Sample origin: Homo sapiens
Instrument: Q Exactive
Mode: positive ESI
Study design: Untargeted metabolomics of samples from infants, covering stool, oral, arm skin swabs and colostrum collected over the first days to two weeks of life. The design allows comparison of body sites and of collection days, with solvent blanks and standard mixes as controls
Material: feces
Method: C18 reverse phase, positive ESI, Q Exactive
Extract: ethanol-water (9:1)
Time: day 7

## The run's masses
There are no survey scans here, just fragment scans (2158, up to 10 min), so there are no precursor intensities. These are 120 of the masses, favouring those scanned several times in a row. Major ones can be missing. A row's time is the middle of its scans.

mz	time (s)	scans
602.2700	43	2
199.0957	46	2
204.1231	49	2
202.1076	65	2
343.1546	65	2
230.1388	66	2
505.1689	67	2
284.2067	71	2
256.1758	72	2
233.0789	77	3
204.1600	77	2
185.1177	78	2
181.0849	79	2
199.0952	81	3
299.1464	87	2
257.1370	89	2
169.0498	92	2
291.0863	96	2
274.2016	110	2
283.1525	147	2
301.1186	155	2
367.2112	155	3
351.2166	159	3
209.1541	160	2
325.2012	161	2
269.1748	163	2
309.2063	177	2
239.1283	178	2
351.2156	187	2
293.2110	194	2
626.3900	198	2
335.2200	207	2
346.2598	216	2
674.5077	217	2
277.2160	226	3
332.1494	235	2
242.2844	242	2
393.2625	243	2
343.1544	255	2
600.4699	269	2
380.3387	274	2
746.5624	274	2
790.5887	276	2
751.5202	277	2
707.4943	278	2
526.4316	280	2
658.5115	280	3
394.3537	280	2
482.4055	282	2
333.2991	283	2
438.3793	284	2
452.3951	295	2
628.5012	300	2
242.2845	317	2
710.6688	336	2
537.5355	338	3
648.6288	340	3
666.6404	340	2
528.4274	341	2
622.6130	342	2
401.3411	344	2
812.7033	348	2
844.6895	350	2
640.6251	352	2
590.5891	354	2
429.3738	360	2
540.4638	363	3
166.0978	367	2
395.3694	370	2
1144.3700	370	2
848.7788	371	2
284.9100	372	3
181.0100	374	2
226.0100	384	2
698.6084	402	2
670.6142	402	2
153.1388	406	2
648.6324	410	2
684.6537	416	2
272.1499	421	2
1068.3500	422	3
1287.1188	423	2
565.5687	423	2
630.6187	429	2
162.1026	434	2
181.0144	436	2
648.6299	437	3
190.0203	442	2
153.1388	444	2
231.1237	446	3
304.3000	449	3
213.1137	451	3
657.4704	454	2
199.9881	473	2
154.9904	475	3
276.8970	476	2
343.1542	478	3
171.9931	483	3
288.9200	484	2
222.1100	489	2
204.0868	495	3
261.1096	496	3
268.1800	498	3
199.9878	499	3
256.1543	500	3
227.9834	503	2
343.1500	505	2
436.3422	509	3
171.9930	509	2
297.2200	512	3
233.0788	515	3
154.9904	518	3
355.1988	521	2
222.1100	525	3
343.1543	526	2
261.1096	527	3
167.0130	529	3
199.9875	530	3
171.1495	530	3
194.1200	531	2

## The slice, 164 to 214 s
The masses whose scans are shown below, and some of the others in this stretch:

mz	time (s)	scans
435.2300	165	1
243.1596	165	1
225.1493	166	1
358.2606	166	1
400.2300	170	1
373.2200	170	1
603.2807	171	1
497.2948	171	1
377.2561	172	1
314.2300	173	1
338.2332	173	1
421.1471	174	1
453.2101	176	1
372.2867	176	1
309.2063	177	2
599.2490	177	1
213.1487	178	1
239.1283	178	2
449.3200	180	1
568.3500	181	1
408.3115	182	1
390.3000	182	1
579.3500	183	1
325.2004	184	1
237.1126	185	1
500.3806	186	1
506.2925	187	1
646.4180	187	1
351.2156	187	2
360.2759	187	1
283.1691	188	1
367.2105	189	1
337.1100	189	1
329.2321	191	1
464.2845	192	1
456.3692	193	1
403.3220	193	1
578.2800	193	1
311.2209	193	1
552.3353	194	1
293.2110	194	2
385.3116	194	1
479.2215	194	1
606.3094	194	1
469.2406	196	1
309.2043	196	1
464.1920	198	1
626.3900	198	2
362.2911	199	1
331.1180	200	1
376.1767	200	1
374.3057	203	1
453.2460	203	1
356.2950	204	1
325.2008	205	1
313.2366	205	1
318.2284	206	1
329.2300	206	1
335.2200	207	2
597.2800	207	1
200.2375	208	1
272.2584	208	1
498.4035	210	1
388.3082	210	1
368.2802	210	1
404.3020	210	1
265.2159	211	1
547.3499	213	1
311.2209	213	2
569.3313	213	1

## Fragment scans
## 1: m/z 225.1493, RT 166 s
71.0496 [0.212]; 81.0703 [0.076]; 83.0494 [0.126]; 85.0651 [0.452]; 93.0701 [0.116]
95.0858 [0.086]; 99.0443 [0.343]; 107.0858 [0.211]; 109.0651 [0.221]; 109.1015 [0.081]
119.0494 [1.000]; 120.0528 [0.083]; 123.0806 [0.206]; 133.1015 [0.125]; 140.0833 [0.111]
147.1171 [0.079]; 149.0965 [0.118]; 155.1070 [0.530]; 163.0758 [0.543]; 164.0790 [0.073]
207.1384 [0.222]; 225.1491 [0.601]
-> Ion C13H21O3+, likely [M+H]+ of C13H20O3; structure open.
Annotated peaks:
- 225.1491 = C13H21O3+ (precursor)
- 207.1384 = C13H19O2+
- 163.0758 = C10H11O2+
- 155.1070 = C9H15O2+
- 149.0965 = C10H13O+
- 147.1171 = C11H15+
- 133.1015 = C10H13+
- 123.0806 = C8H11O+
- 119.0494 = C8H7O+
- 109.1015 = C8H13+
- 109.0651 = C7H9O+
- 107.0858 = C8H11+
- 99.0443 = C5H7O2+
- 95.0858 = C7H11+
- 93.0701 = C7H9+
- 85.0651 = C5H9O+
- 83.0494 = C5H7O+
- 81.0703 = C6H9+
- 71.0496 = C4H7O+

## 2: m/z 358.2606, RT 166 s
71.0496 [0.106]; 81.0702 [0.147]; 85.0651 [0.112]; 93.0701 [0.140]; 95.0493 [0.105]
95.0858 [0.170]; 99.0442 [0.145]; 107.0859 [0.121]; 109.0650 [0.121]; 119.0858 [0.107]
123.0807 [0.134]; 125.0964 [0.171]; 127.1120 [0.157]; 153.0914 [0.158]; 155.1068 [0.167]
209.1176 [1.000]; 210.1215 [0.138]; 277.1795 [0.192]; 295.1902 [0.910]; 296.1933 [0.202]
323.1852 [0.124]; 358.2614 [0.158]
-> Ion formula probably C19H36NO5+. A better scan would help confirm this.
Annotated peaks:
- 358.2614 = C19H36NO5+ (precursor)
- 295.1902 = C17H27O4+
- 277.1795 = C17H25O3+
- 155.1068 = C9H15O2+
- 153.0914 = C9H13O2+
- 127.1120 = C8H15O+
- 125.0964 = C8H13O+
- 123.0807 = C8H11O+
- 119.0858 = C9H11+
- 109.0650 = C7H9O+
- 107.0859 = C8H11+
- 99.0442 = C5H7O2+
- 95.0858 = C7H11+
- 95.0493 = C6H7O+
- 93.0701 = C7H9+
- 85.0651 = C5H9O+
- 81.0702 = C6H9+
- 71.0496 = C4H7O+

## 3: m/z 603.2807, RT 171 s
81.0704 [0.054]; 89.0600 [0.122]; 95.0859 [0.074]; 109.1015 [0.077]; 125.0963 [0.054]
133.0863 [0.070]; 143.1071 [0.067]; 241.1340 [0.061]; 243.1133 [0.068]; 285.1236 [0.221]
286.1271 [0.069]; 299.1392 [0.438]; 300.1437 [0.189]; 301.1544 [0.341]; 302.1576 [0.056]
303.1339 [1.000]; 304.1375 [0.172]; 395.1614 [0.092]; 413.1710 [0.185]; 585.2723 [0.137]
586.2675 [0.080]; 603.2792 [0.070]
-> Ion C33H39N4O7+, likely [M+H]+ of C33H38N4O7; structure open. Class: Tetrapyrroles and derivatives.
Annotated peaks:
- 603.2792 = C33H39N4O7+ (precursor)
- 585.2723 = C33H37N4O6+
- 413.1710 = C22H25N2O6+
- 395.1614 = C22H23N2O5+
- 303.1339 = C16H19N2O4+
- 301.1544 = C17H21N2O3+
- 299.1392 = C17H19N2O3+
- 285.1236 = C16H17N2O3+
- 243.1133 = C14H15N2O2+
- 241.1340 = C15H17N2O+
- 143.1071 = C8H15O2+
- 125.0963 = C8H13O+
- 109.1015 = C8H13+
- 95.0859 = C7H11+
- 81.0704 = C6H9+

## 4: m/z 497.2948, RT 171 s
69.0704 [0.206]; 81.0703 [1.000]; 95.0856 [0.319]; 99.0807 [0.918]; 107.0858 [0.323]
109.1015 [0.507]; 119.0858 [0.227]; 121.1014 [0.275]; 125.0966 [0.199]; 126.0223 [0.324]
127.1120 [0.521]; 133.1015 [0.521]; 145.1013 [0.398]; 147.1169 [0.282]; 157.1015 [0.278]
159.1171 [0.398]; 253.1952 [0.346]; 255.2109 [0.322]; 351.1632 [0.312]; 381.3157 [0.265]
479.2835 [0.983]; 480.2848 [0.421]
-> Ion C23H45O11+; neutral C23H44O11, RDBE 2; structure open.
Annotated peaks:
- 479.2835 = C23H43O10+
- 351.1632 = C15H27O9+
- 255.2109 = C19H27+
- 253.1952 = C19H25+
- 159.1171 = C12H15+
- 157.1015 = C12H13+
- 147.1169 = C11H15+
- 145.1013 = C11H13+
- 133.1015 = C10H13+
- 127.1120 = C8H15O+
- 125.0966 = C8H13O+
- 121.1014 = C9H13+
- 119.0858 = C9H11+
- 109.1015 = C8H13+
- 107.0858 = C8H11+
- 99.0807 = C6H11O+
- 95.0856 = C7H11+
- 81.0703 = C6H9+
- 69.0704 = C5H9+

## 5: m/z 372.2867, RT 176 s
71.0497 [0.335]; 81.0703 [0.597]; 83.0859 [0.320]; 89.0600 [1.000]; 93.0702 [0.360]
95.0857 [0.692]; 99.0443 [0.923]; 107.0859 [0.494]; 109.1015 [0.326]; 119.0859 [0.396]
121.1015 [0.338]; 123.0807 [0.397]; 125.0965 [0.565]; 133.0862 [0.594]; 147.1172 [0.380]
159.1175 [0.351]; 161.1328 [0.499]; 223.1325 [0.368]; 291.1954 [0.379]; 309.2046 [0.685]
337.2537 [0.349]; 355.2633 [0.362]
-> Best formula C19H37N3O4 as [M+H]+; not identified further.
Annotated peaks:
- 161.1328 = C12H17+
- 159.1175 = C12H15+
- 147.1172 = C11H15+
- 125.0965 = C8H13O+
- 123.0807 = C8H11O+
- 121.1015 = C9H13+
- 119.0859 = C9H11+
- 109.1015 = C8H13+
- 107.0859 = C8H11+
- 99.0443 = C5H7O2+
- 95.0857 = C7H11+
- 93.0702 = C7H9+
- 83.0859 = C6H11+
- 81.0703 = C6H9+
- 71.0497 = C4H7O+

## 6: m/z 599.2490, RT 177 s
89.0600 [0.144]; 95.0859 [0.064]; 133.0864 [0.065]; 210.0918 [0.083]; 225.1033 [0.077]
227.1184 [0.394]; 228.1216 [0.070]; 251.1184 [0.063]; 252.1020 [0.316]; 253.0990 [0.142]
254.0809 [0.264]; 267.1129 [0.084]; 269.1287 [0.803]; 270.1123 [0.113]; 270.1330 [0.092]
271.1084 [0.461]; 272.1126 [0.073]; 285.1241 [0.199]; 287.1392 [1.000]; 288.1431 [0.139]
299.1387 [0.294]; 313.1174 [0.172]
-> Ion C33H35N4O7+, likely [M+H]+ of C33H34N4O7; structure open. Class: Tetrapyrroles and derivatives.
Annotated peaks:
- 313.1174 = C17H17N2O4+
- 299.1387 = C17H19N2O3+
- 287.1392 = C16H19N2O3+
- 285.1241 = C16H17N2O3+
- 271.1084 = C15H15N2O3+
- 270.1123 = C16H16NO3+
- 269.1287 = C16H17N2O2+
- 267.1129 = C16H15N2O2+
- 254.0809 = C15H12NO3+
- 253.0990 = C15H13N2O2+
- 252.1020 = C16H14NO2+
- 251.1184 = C16H15N2O+
- 227.1184 = C14H15N2O+
- 225.1033 = C14H13N2O+
- 210.0918 = C14H12NO+
- 95.0859 = C7H11+
Possible structures for C33H34N4O7 [M+H]+ (probability):
- C=CC1=C(C)C(=Cc2[nH]c(C(=O)c3[nH]c(C=C4NC(=O)C(C)=C4C=C)c(C)c3CCC(=O)O)c(CCC(=O)O)c2C)NC1=O (0.45)
- not listed (0.55)

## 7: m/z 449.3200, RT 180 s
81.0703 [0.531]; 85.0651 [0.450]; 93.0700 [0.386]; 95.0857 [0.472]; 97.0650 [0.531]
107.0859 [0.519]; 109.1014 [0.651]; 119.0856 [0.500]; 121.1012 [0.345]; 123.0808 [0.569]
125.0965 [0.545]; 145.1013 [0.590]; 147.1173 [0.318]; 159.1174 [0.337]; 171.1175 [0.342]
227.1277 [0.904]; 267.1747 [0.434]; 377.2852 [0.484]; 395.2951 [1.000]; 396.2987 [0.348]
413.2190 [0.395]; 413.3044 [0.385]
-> Low-mass fragments fit 171.1175 C13H15+, 159.1174 C12H15+, 147.1173 C11H15+, 145.1013 C11H13+, 121.1012 C9H13+, 119.0856 C9H11+, 109.1014 C8H13+, 107.0859 C8H11+, 95.0857 C7H11+, 93.0700 C7H9+, 81.0703 C6H9+.

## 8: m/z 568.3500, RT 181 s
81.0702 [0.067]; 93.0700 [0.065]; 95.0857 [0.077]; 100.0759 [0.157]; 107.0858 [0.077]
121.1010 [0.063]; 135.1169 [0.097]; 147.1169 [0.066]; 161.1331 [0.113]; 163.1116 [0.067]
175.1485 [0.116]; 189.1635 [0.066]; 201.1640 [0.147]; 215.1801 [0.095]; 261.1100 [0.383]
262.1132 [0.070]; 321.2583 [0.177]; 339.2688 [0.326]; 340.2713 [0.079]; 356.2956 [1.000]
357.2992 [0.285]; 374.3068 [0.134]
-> Ion C30H50NO9+, likely [M+H]+ of C30H49NO9; structure open. Class: Steroids and steroid derivatives.
Annotated peaks:
- 374.3068 = C24H40NO2+
- 356.2956 = C24H38NO+
- 339.2688 = C24H35O+
- 215.1801 = C16H23+
- 201.1640 = C15H21+
- 189.1635 = C14H21+
- 175.1485 = C13H19+
- 163.1116 = C11H15O+
- 161.1331 = C12H17+
- 147.1169 = C11H15+
- 135.1169 = C10H15+
- 121.1010 = C9H13+
- 107.0858 = C8H11+
- 100.0759 = C5H10NO+
- 95.0857 = C7H11+
- 93.0700 = C7H9+
- 81.0702 = C6H9+
Possible structures for C30H49NO9 [M+H]+ (probability):
- CC(CCC(N)=O)C1CCC2C3CCC4CC(OC5OC(C(=O)O)C(O)C(O)C5O)CCC4(C)C3CC(O)C12C (in silico) (0.20)
- not listed (0.80)

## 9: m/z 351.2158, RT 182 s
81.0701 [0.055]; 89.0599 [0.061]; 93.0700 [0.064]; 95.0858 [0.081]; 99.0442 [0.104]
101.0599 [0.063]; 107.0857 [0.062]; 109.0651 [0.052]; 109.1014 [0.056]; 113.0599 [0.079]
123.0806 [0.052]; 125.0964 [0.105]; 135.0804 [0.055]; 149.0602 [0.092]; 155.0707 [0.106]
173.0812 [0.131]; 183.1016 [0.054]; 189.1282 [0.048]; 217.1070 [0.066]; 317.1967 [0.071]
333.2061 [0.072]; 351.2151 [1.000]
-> Ion C20H31O5+, likely [M+H]+ of C20H30O5; structure open.
Annotated peaks:
- 351.2151 = C20H31O5+ (precursor)
- 333.2061 = C20H29O4+
- 217.1070 = C10H17O5+
- 189.1282 = C13H17O+
- 183.1016 = C10H15O3+
- 173.0812 = C8H13O4+
- 155.0707 = C8H11O3+
- 149.0602 = C9H9O2+
- 135.0804 = C9H11O+
- 125.0964 = C8H13O+
- 123.0806 = C8H11O+
- 113.0599 = C6H9O2+
- 109.1014 = C8H13+
- 109.0651 = C7H9O+
- 107.0857 = C8H11+
- 101.0599 = C5H9O2+
- 99.0442 = C5H7O2+
- 95.0858 = C7H11+
- 93.0700 = C7H9+
- 81.0701 = C6H9+

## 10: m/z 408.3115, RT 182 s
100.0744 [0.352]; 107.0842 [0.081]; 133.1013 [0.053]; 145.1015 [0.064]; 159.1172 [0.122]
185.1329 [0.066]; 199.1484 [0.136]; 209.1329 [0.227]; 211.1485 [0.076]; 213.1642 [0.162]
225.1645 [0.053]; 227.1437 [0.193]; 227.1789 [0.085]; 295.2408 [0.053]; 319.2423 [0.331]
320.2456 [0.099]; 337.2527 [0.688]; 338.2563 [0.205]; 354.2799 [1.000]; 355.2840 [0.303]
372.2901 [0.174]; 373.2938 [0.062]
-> Ion C24H42NO4+, likely [M+H]+ of C24H41NO4; structure open. Class: Steroids and steroid derivatives.
Annotated peaks:
- 372.2901 = C24H38NO2+
- 354.2799 = C24H36NO+
- 337.2527 = C24H33O+
- 319.2423 = C24H31+
- 295.2408 = C22H31+
- 213.1642 = C16H21+
- 211.1485 = C16H19+
- 209.1329 = C16H17+
- 199.1484 = C15H19+
- 185.1329 = C14H17+
- 159.1172 = C12H15+
- 145.1015 = C11H13+
- 133.1013 = C10H13+
Possible structures for C24H41NO4 [M+H]+ (probability):
- CC(CCC(N)=O)C1CCC2C3C(O)CC4CC(O)CCC4(C)C3CC(O)C12C (0.45)
- CC(CCC(=O)O)C1CCC2C3C(O)CC4CC(N)CCC4(C)C3CC(O)C12C (0.05)
- not listed (0.50)

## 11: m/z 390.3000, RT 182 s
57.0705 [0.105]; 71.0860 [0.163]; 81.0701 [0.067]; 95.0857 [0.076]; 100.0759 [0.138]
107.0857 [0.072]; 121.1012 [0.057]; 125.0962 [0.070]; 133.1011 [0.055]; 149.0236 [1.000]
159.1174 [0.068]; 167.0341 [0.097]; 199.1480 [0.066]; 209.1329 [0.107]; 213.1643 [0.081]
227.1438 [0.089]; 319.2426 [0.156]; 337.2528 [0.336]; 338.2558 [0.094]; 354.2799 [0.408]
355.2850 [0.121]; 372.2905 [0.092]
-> The ion is C24H40NO3+.
Annotated peaks:
- 372.2905 = C24H38NO2+
- 354.2799 = C24H36NO+
- 337.2528 = C24H33O+
- 319.2426 = C24H31+
- 213.1643 = C16H21+
- 209.1329 = C16H17+
- 199.1480 = C15H19+
- 159.1174 = C12H15+
- 149.0236 = C8H5O3+
- 133.1011 = C10H13+
- 125.0962 = C8H13O+
- 121.1012 = C9H13+
- 107.0857 = C8H11+
- 100.0759 = C5H10NO+
- 95.0857 = C7H11+
- 81.0701 = C6H9+
- 71.0860 = C5H11+
- 57.0705 = C4H9+

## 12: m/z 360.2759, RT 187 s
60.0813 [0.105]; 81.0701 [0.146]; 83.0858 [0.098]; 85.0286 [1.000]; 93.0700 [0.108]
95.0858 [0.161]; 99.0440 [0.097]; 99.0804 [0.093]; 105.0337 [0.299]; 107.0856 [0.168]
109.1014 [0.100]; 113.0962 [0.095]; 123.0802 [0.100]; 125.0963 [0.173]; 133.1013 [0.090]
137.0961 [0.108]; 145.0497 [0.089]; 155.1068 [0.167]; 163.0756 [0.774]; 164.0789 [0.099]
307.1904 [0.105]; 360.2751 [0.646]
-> Fragments are those of a acylcarnitine. Mass fits CAR 12:0;O, C19H37NO5, as [M+H]+.
Annotated peaks:
- 360.2751 = C19H38NO5+ (precursor)
- 163.0756 = C10H11O2+
- 155.1068 = C9H15O2+
- 145.0497 = C6H9O4+
- 137.0961 = C9H13O+
- 133.1013 = C10H13+
- 125.0963 = C8H13O+
- 123.0802 = C8H11O+
- 113.0962 = C7H13O+
- 109.1014 = C8H13+
- 107.0856 = C8H11+
- 105.0337 = C7H5O+
- 99.0804 = C6H11O+
- 99.0440 = C5H7O2+
- 95.0858 = C7H11+
- 93.0700 = C7H9+
- 85.0286 = C4H5O2+
- 83.0858 = C6H11+
- 81.0701 = C6H9+
- 60.0813 = C3H10N+

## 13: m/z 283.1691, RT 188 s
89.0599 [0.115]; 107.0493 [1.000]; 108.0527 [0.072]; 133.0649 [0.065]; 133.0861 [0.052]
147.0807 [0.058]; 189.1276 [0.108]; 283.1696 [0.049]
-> The ion is C19H23O2+.
Annotated peaks:
- 283.1696 = C19H23O2+ (precursor)
- 189.1276 = C13H17O+
- 147.0807 = C10H11O+
- 133.0649 = C9H9O+
- 107.0493 = C7H7O+

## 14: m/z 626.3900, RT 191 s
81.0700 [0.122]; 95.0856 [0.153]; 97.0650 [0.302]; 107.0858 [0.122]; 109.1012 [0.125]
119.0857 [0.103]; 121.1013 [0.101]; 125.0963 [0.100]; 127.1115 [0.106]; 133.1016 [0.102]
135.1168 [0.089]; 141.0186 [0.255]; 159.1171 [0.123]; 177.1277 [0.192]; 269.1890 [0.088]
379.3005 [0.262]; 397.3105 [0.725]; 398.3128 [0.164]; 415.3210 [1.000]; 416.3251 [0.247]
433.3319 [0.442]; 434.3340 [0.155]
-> Ion C33H56NO10+, likely [M+NH4]+ of C33H52O10; structure open. Class: Steroids and steroid derivatives.
Annotated peaks:
- 433.3319 = C27H45O4+
- 415.3210 = C27H43O3+
- 397.3105 = C27H41O2+
- 269.1890 = C19H25O+
- 177.1277 = C12H17O+
- 159.1171 = C12H15+
- 141.0186 = C6H5O4+
- 135.1168 = C10H15+
- 133.1016 = C10H13+
- 127.1115 = C8H15O+
- 125.0963 = C8H13O+
- 121.1013 = C9H13+
- 119.0857 = C9H11+
- 109.1012 = C8H13+
- 107.0858 = C8H11+
- 97.0650 = C6H9O+
- 95.0856 = C7H11+
- 81.0700 = C6H9+

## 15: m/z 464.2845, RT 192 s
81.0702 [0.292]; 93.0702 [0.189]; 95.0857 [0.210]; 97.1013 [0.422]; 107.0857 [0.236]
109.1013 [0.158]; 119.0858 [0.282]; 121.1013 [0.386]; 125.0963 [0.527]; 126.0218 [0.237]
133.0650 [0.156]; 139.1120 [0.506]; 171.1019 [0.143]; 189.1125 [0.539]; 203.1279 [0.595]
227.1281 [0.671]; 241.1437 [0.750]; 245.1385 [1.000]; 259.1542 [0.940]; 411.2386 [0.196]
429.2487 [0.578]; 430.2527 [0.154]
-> Ion formula probably C22H42NO9+.
Annotated peaks:
- 429.2487 = C22H37O8+
- 411.2386 = C22H35O7+
- 259.1542 = C13H23O5+
- 245.1385 = C12H21O5+
- 241.1437 = C13H21O4+
- 227.1281 = C12H19O4+
- 203.1279 = C10H19O4+
- 189.1125 = C9H17O4+
- 171.1019 = C9H15O3+
- 139.1120 = C9H15O+
- 133.0650 = C9H9O+
- 125.0963 = C8H13O+
- 121.1013 = C9H13+
- 119.0858 = C9H11+
- 109.1013 = C8H13+
- 107.0857 = C8H11+
- 97.1013 = C7H13+
- 95.0857 = C7H11+
- 93.0702 = C7H9+
- 81.0702 = C6H9+

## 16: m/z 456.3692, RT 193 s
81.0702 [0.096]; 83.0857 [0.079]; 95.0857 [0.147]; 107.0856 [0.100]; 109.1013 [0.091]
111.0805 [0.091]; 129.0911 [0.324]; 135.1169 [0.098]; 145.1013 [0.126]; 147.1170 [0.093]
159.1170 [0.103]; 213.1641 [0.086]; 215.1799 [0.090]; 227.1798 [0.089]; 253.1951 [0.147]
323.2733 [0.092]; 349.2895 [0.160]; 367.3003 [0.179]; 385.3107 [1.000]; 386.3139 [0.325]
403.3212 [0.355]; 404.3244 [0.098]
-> [M+NH4]+ of C26H46O5; a weak lead is CC(O)C(O)CCC(C)C1CCC2C3C(O)CC4CC(O)CCC4(C)C3CC(O)C12C or something close to it. Class: Steroids and steroid derivatives.
Annotated peaks:
- 403.3212 = C26H43O3+
- 385.3107 = C26H41O2+
- 367.3003 = C26H39O+
- 323.2733 = C24H35+
- 227.1798 = C17H23+
- 215.1799 = C16H23+
- 213.1641 = C16H21+
- 159.1170 = C12H15+
- 147.1170 = C11H15+
- 145.1013 = C11H13+
- 135.1169 = C10H15+
- 129.0911 = C7H13O2+
- 111.0805 = C7H11O+
- 109.1013 = C8H13+
- 107.0856 = C8H11+
- 95.0857 = C7H11+
- 83.0857 = C6H11+
- 81.0702 = C6H9+
Possible structures for C26H46O5 [M+NH4]+ (probability):
- CC(O)C(O)CCC(C)C1CCC2C3C(O)CC4CC(O)CCC4(C)C3CC(O)C12C (0.22)
- CC(CCC(O)CCO)C1CCC2C3C(O)CC4CC(O)CCC4(C)C3CC(O)C12C (0.13)
- not listed (0.65)

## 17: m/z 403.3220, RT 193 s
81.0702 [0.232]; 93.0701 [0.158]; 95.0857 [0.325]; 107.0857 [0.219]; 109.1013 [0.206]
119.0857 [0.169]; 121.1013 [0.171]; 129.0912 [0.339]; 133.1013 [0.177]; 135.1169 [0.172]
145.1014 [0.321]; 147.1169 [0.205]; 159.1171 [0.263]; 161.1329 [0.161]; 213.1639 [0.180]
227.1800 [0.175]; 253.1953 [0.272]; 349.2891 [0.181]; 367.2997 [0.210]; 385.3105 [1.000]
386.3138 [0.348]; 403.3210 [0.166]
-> Elutes with scan 16, and the two masses fit one molecule, C26H46O5, as [M+NH4]+ there and [M+H-2H2O]+ here. That would make the ion C26H43O3+.
Annotated peaks:
- 403.3210 = C26H43O3+ (precursor)
- 385.3105 = C26H41O2+
- 367.2997 = C26H39O+
- 349.2891 = C26H37+
- 227.1800 = C17H23+
- 213.1639 = C16H21+
- 161.1329 = C12H17+
- 159.1171 = C12H15+
- 147.1169 = C11H15+
- 145.1014 = C11H13+
- 135.1169 = C10H15+
- 133.1013 = C10H13+
- 129.0912 = C7H13O2+
- 121.1013 = C9H13+
- 119.0857 = C9H11+
- 109.1013 = C8H13+
- 107.0857 = C8H11+
- 95.0857 = C7H11+
- 93.0701 = C7H9+
- 81.0702 = C6H9+

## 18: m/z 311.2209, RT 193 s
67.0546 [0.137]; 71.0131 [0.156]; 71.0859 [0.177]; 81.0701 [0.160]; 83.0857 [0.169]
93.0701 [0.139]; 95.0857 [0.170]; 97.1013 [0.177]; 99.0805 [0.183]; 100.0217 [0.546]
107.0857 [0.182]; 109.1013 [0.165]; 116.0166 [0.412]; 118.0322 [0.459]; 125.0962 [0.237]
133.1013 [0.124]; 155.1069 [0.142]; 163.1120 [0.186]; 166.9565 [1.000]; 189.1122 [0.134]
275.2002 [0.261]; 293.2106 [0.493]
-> Ion formula probably C18H31O4+.
Annotated peaks:
- 293.2106 = C18H29O3+
- 275.2002 = C18H27O2+
- 189.1122 = C9H17O4+
- 163.1120 = C11H15O+
- 155.1069 = C9H15O2+
- 133.1013 = C10H13+
- 125.0962 = C8H13O+
- 109.1013 = C8H13+
- 107.0857 = C8H11+
- 99.0805 = C6H11O+
- 97.1013 = C7H13+
- 95.0857 = C7H11+
- 93.0701 = C7H9+
- 83.0857 = C6H11+
- 81.0701 = C6H9+
- 71.0859 = C5H11+
- 71.0131 = C3H3O2+
- 67.0546 = C5H7+

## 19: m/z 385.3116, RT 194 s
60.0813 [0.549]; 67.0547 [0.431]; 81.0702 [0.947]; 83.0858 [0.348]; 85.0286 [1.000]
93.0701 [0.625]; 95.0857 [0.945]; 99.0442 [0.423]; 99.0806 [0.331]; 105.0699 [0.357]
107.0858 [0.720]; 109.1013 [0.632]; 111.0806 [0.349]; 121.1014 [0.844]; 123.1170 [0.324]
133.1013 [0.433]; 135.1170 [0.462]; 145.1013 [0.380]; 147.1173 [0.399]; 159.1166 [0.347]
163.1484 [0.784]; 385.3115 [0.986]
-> The ion is C26H41O2+. Class: Steroids and steroid derivatives.
Annotated peaks:
- 385.3115 = C26H41O2+ (precursor)
- 163.1484 = C12H19+
- 159.1166 = C12H15+
- 147.1173 = C11H15+
- 145.1013 = C11H13+
- 135.1170 = C10H15+
- 133.1013 = C10H13+
- 123.1170 = C9H15+
- 121.1014 = C9H13+
- 111.0806 = C7H11O+
- 109.1013 = C8H13+
- 107.0858 = C8H11+
- 105.0699 = C8H9+
- 99.0806 = C6H11O+
- 99.0442 = C5H7O2+
- 95.0857 = C7H11+
- 93.0701 = C7H9+
- 85.0286 = C4H5O2+
- 83.0858 = C6H11+
- 81.0702 = C6H9+
- 67.0547 = C5H7+

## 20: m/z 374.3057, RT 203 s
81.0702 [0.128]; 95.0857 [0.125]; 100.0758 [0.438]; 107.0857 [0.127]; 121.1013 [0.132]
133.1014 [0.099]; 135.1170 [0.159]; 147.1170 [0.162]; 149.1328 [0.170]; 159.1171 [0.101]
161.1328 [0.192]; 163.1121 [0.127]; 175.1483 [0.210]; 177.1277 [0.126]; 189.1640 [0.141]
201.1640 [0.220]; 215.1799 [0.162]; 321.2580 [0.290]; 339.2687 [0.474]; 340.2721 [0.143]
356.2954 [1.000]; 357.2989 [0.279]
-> Level 3: related to the [M+H-H2O]+ ion of ChenoDeoxyCholic acid, CC(CCC(=O)O)C1CCC2C3C(O)CC4CC(O)CCC4(C)C3CCC12C, with +HN -O (-0.9840 Da). Ion formula C24H40NO2+. Most simply O replaced by NH (such as acid to amide), position undetermined. The formula is firmer than the structure.
Annotated peaks:
- 356.2954 = C24H38NO+
- 339.2687 = C24H35O+
- 321.2580 = C24H33+
- 215.1799 = C16H23+
- 201.1640 = C15H21+
- 189.1640 = C14H21+
- 177.1277 = C12H17O+
- 175.1483 = C13H19+
- 163.1121 = C11H15O+
- 161.1328 = C12H17+
- 159.1171 = C12H15+
- 149.1328 = C11H17+
- 147.1170 = C11H15+
- 135.1170 = C10H15+
- 133.1014 = C10H13+
- 121.1013 = C9H13+
- 107.0857 = C8H11+
- 95.0857 = C7H11+
- 81.0702 = C6H9+

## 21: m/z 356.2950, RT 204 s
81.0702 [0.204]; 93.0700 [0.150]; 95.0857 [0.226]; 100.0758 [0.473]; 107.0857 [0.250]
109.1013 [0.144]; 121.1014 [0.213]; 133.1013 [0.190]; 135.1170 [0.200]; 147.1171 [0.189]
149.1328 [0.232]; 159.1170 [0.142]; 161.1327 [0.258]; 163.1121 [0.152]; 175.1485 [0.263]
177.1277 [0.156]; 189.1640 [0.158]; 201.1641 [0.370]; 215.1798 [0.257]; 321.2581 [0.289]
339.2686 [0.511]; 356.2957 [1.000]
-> The ion is C24H38NO+. Class: Steroids and steroid derivatives.
Annotated peaks:
- 356.2957 = C24H38NO+ (precursor)
- 339.2686 = C24H35O+
- 321.2581 = C24H33+
- 215.1798 = C16H23+
- 201.1641 = C15H21+
- 189.1640 = C14H21+
- 177.1277 = C12H17O+
- 175.1485 = C13H19+
- 163.1121 = C11H15O+
- 161.1327 = C12H17+
- 159.1170 = C12H15+
- 149.1328 = C11H17+
- 147.1171 = C11H15+
- 135.1170 = C10H15+
- 133.1013 = C10H13+
- 121.1014 = C9H13+
- 109.1013 = C8H13+
- 107.0857 = C8H11+
- 100.0758 = C5H10NO+
- 95.0857 = C7H11+
- 93.0700 = C7H9+
- 81.0702 = C6H9+

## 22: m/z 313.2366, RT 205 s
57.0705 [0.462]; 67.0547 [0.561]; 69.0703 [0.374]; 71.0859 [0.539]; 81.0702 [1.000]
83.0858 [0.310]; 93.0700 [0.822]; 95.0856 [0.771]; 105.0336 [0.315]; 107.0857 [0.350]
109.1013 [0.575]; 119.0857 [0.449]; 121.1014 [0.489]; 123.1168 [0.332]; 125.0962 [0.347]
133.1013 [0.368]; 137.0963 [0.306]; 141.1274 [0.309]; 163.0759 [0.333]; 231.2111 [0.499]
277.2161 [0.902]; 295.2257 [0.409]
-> Level 3: related to the [M+H]+ ion of Protolichesterinic acid, C=C1C(=O)OC(CCCCCCCCCCCCC)C1C(=O)O, with -C (-12.0000 Da). Formula C18H32O4, [M+H]+. The link is tentative.
Annotated peaks:
- 295.2257 = C18H31O3+
- 277.2161 = C18H29O2+
- 231.2111 = C17H27+
- 163.0759 = C10H11O2+
- 137.0963 = C9H13O+
- 133.1013 = C10H13+
- 123.1168 = C9H15+
- 121.1014 = C9H13+
- 119.0857 = C9H11+
- 109.1013 = C8H13+
- 107.0857 = C8H11+
- 95.0856 = C7H11+
- 93.0700 = C7H9+
- 83.0858 = C6H11+
- 81.0702 = C6H9+
- 71.0859 = C5H11+
- 69.0703 = C5H9+
- 67.0547 = C5H7+
- 57.0705 = C4H9+

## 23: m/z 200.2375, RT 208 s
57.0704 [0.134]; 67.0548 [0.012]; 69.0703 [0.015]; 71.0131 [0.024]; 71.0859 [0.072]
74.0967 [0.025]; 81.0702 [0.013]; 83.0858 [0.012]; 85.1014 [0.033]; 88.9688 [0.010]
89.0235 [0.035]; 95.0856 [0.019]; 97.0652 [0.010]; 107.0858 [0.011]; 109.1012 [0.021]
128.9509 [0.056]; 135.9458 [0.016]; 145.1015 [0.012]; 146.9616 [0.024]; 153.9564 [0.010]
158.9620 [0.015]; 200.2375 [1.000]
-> The ion is C13H30N+. Class: Organonitrogen compounds.
Annotated peaks:
- 200.2375 = C13H30N+ (precursor)
- 85.1014 = C6H13+
- 83.0858 = C6H11+
- 74.0967 = C4H12N+
- 71.0859 = C5H11+
- 69.0703 = C5H9+
- 57.0704 = C4H9+

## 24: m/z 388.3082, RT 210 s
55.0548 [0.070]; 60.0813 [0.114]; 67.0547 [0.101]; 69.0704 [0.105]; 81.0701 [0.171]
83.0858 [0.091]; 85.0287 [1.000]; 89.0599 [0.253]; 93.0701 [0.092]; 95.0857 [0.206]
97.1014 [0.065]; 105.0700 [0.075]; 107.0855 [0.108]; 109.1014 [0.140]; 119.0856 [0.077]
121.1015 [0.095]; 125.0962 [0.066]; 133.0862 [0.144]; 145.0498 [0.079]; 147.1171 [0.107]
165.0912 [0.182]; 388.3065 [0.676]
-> acylcarnitine; CAR 14:0;O; C21H41NO5; [M+H]+.
Annotated peaks:
- 388.3065 = C21H42NO5+ (precursor)
- 165.0912 = C10H13O2+
- 147.1171 = C11H15+
- 145.0498 = C6H9O4+
- 125.0962 = C8H13O+
- 121.1015 = C9H13+
- 119.0856 = C9H11+
- 109.1014 = C8H13+
- 107.0855 = C8H11+
- 105.0700 = C8H9+
- 97.1014 = C7H13+
- 95.0857 = C7H11+
- 93.0701 = C7H9+
- 85.0287 = C4H5O2+
- 83.0858 = C6H11+
- 81.0701 = C6H9+
- 69.0704 = C5H9+
- 67.0547 = C5H7+
- 60.0813 = C3H10N+
- 55.0548 = C4H7+

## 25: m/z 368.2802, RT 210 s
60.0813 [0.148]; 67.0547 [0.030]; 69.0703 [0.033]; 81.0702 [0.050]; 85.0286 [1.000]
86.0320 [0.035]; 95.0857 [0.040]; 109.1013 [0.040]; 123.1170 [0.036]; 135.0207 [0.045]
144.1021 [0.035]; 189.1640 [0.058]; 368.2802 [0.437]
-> [M+H]+ of CAR 14:2, C21H37NO4 (rule-based lipid annotation). Double-bond position and branching are not determined.
Annotated peaks:
- 368.2802 = C21H38NO4+ (precursor)
- 189.1640 = C14H21+
- 109.1013 = C8H13+
- 95.0857 = C7H11+
- 85.0286 = C4H5O2+
- 81.0702 = C6H9+
- 60.0813 = C3H10N+

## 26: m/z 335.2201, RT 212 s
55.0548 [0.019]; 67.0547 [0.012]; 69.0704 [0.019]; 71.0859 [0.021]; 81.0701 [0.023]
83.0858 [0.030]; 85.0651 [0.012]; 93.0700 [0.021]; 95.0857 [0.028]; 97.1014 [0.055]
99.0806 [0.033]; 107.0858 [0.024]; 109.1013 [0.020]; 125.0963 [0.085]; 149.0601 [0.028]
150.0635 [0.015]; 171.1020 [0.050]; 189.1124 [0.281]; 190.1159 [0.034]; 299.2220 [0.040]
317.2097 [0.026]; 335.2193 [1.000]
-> Comes out with scan 22, and together they fit one molecule, C18H32O4, as [M+H]+ there and [M+Na]+ here. Going by this scan only: Formula candidates: C20H31O4+, score 0.78; C18H32NaO4+, score 0.15. Assuming C20H31O4+: assigned ions: 317.2097 C20H29O3+, 189.1124 C9H17O4+, 171.1020 C9H15O3+, 149.0601 C9H9O2+, 125.0963 C8H13O+, 109.1013 C8H13+, 107.0858 C8H11+, 99.0806 C6H11O+, 97.1014 C7H13+, 95.0857 C7H11+, 93.0700 C7H9+, 85.0651 C5H9O+, 83.0858 C6H11+, 81.0701 C6H9+, 71.0859 C5H11+, 69.0704 C5H9+, 67.0547 C5H7+, 55.0548 C4H7+.

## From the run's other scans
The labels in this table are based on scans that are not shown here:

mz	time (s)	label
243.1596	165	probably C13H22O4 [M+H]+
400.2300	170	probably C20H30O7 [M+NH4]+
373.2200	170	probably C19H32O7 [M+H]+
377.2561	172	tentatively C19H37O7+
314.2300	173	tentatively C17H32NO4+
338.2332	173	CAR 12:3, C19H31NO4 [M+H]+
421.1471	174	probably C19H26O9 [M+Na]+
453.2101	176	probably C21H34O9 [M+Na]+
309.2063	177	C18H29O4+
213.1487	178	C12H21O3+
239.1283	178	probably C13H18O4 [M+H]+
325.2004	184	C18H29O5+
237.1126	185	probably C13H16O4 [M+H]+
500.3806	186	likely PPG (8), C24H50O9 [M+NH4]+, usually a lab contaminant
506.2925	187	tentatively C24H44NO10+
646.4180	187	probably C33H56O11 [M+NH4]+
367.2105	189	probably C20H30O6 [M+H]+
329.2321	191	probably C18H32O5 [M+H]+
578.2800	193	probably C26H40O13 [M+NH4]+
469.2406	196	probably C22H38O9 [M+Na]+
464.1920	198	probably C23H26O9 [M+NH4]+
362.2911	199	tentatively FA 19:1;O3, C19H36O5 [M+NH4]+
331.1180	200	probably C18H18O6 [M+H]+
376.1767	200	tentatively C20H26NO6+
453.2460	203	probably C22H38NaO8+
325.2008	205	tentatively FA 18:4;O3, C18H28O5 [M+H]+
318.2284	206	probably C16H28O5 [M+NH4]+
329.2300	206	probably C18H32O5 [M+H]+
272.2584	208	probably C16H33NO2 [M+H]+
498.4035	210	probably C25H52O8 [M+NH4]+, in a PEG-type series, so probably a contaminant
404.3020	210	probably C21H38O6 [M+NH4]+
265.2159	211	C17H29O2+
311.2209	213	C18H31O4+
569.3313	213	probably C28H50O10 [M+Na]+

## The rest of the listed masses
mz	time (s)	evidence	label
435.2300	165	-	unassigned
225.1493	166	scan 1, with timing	probably [M+H-H2O]+ of the molecule that gives 243.1596 (C13H22O4)
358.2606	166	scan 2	tentatively C19H36NO5+
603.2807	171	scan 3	probably C33H38N4O7 [M+H]+
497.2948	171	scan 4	C23H45O11+
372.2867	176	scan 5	probably C19H37N3O4 [M+H]+
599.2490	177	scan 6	probably C33H34N4O7 [M+H]+
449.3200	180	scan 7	unassigned
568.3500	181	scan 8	probably C30H49NO9 [M+H]+
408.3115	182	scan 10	probably C24H41NO4 [M+H]+
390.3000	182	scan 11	C24H40NO3+
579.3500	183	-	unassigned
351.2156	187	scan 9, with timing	probably C20H30O5 [M+H]+, though it may just be [M+Na]+ of the molecule that gives 329.2321 (C18H32O5)
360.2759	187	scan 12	CAR 12:0;O, C19H37NO5 [M+H]+
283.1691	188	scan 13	C19H23O2+
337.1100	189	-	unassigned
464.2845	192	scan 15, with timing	probably [M+NH4]+ of the molecule that gives 469.2406 (C22H38O9)
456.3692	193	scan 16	tentatively CC(O)C(O)CCC(C)C1CCC2C3C(O)CC4CC(O)CCC4(C)C3CC(O)C12C or an isomer, C26H46O5 [M+NH4]+
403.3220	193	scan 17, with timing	probably [M+H-2H2O]+ of the molecule that gives 456.3692 (C26H46O5)
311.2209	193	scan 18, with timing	probably [M+H-H2O]+ of the molecule that gives 329.2321 (C18H32O5)
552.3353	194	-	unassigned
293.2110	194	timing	probably [M+H-2H2O]+ of the molecule that gives 329.2321 (C18H32O5)
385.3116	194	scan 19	C26H41O2+
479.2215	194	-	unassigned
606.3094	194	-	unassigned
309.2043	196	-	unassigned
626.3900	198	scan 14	probably C33H52O10 [M+NH4]+
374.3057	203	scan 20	C24H40NO2+
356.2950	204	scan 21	C24H38NO+
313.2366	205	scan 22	probably C18H32O4 [M+H]+
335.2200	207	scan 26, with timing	probably [M+Na]+ of the molecule that gives 313.2366 (C18H32O4)
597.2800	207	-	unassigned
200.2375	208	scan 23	C13H30N+
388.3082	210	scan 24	CAR 14:0;O, C21H41NO5 [M+H]+
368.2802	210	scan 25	CAR 14:2, C21H37NO4 [M+H]+
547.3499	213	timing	probably [M+H]+ of the molecule that gives 569.3313 (C28H50O10)

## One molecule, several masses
- At 165 s, 2 masses probably come from one molecule, C13H22O4: 243.1596 [M+H]+ and 225.1493 [M+H-H2O]+.
- At 191 s, 3 masses probably come from one molecule, C18H32O5: 329.2321 [M+H]+, 311.2209 [M+H-H2O]+ and 293.2110 [M+H-2H2O]+.
- At 193 s, 2 masses probably come from one molecule, tentatively CC(O)C(O)CCC(C)C1CCC2C3C(O)CC4CC(O)CCC4(C)C3CC(O)C12C or an isomer (C26H46O5): 456.3692 [M+NH4]+ and 403.3220 [M+H-2H2O]+.
- At 196 s, 2 masses probably come from one molecule, C22H38O9: 469.2406 [M+Na]+ and 464.2845 [M+NH4]+.
- At 205 s, 2 masses probably come from one molecule, C18H32O4: 313.2366 [M+H]+ and 335.2200 [M+Na]+.
- At 213 s, 2 masses probably come from one molecule, C28H50O10: 569.3313 [M+Na]+ and 547.3499 [M+H]+.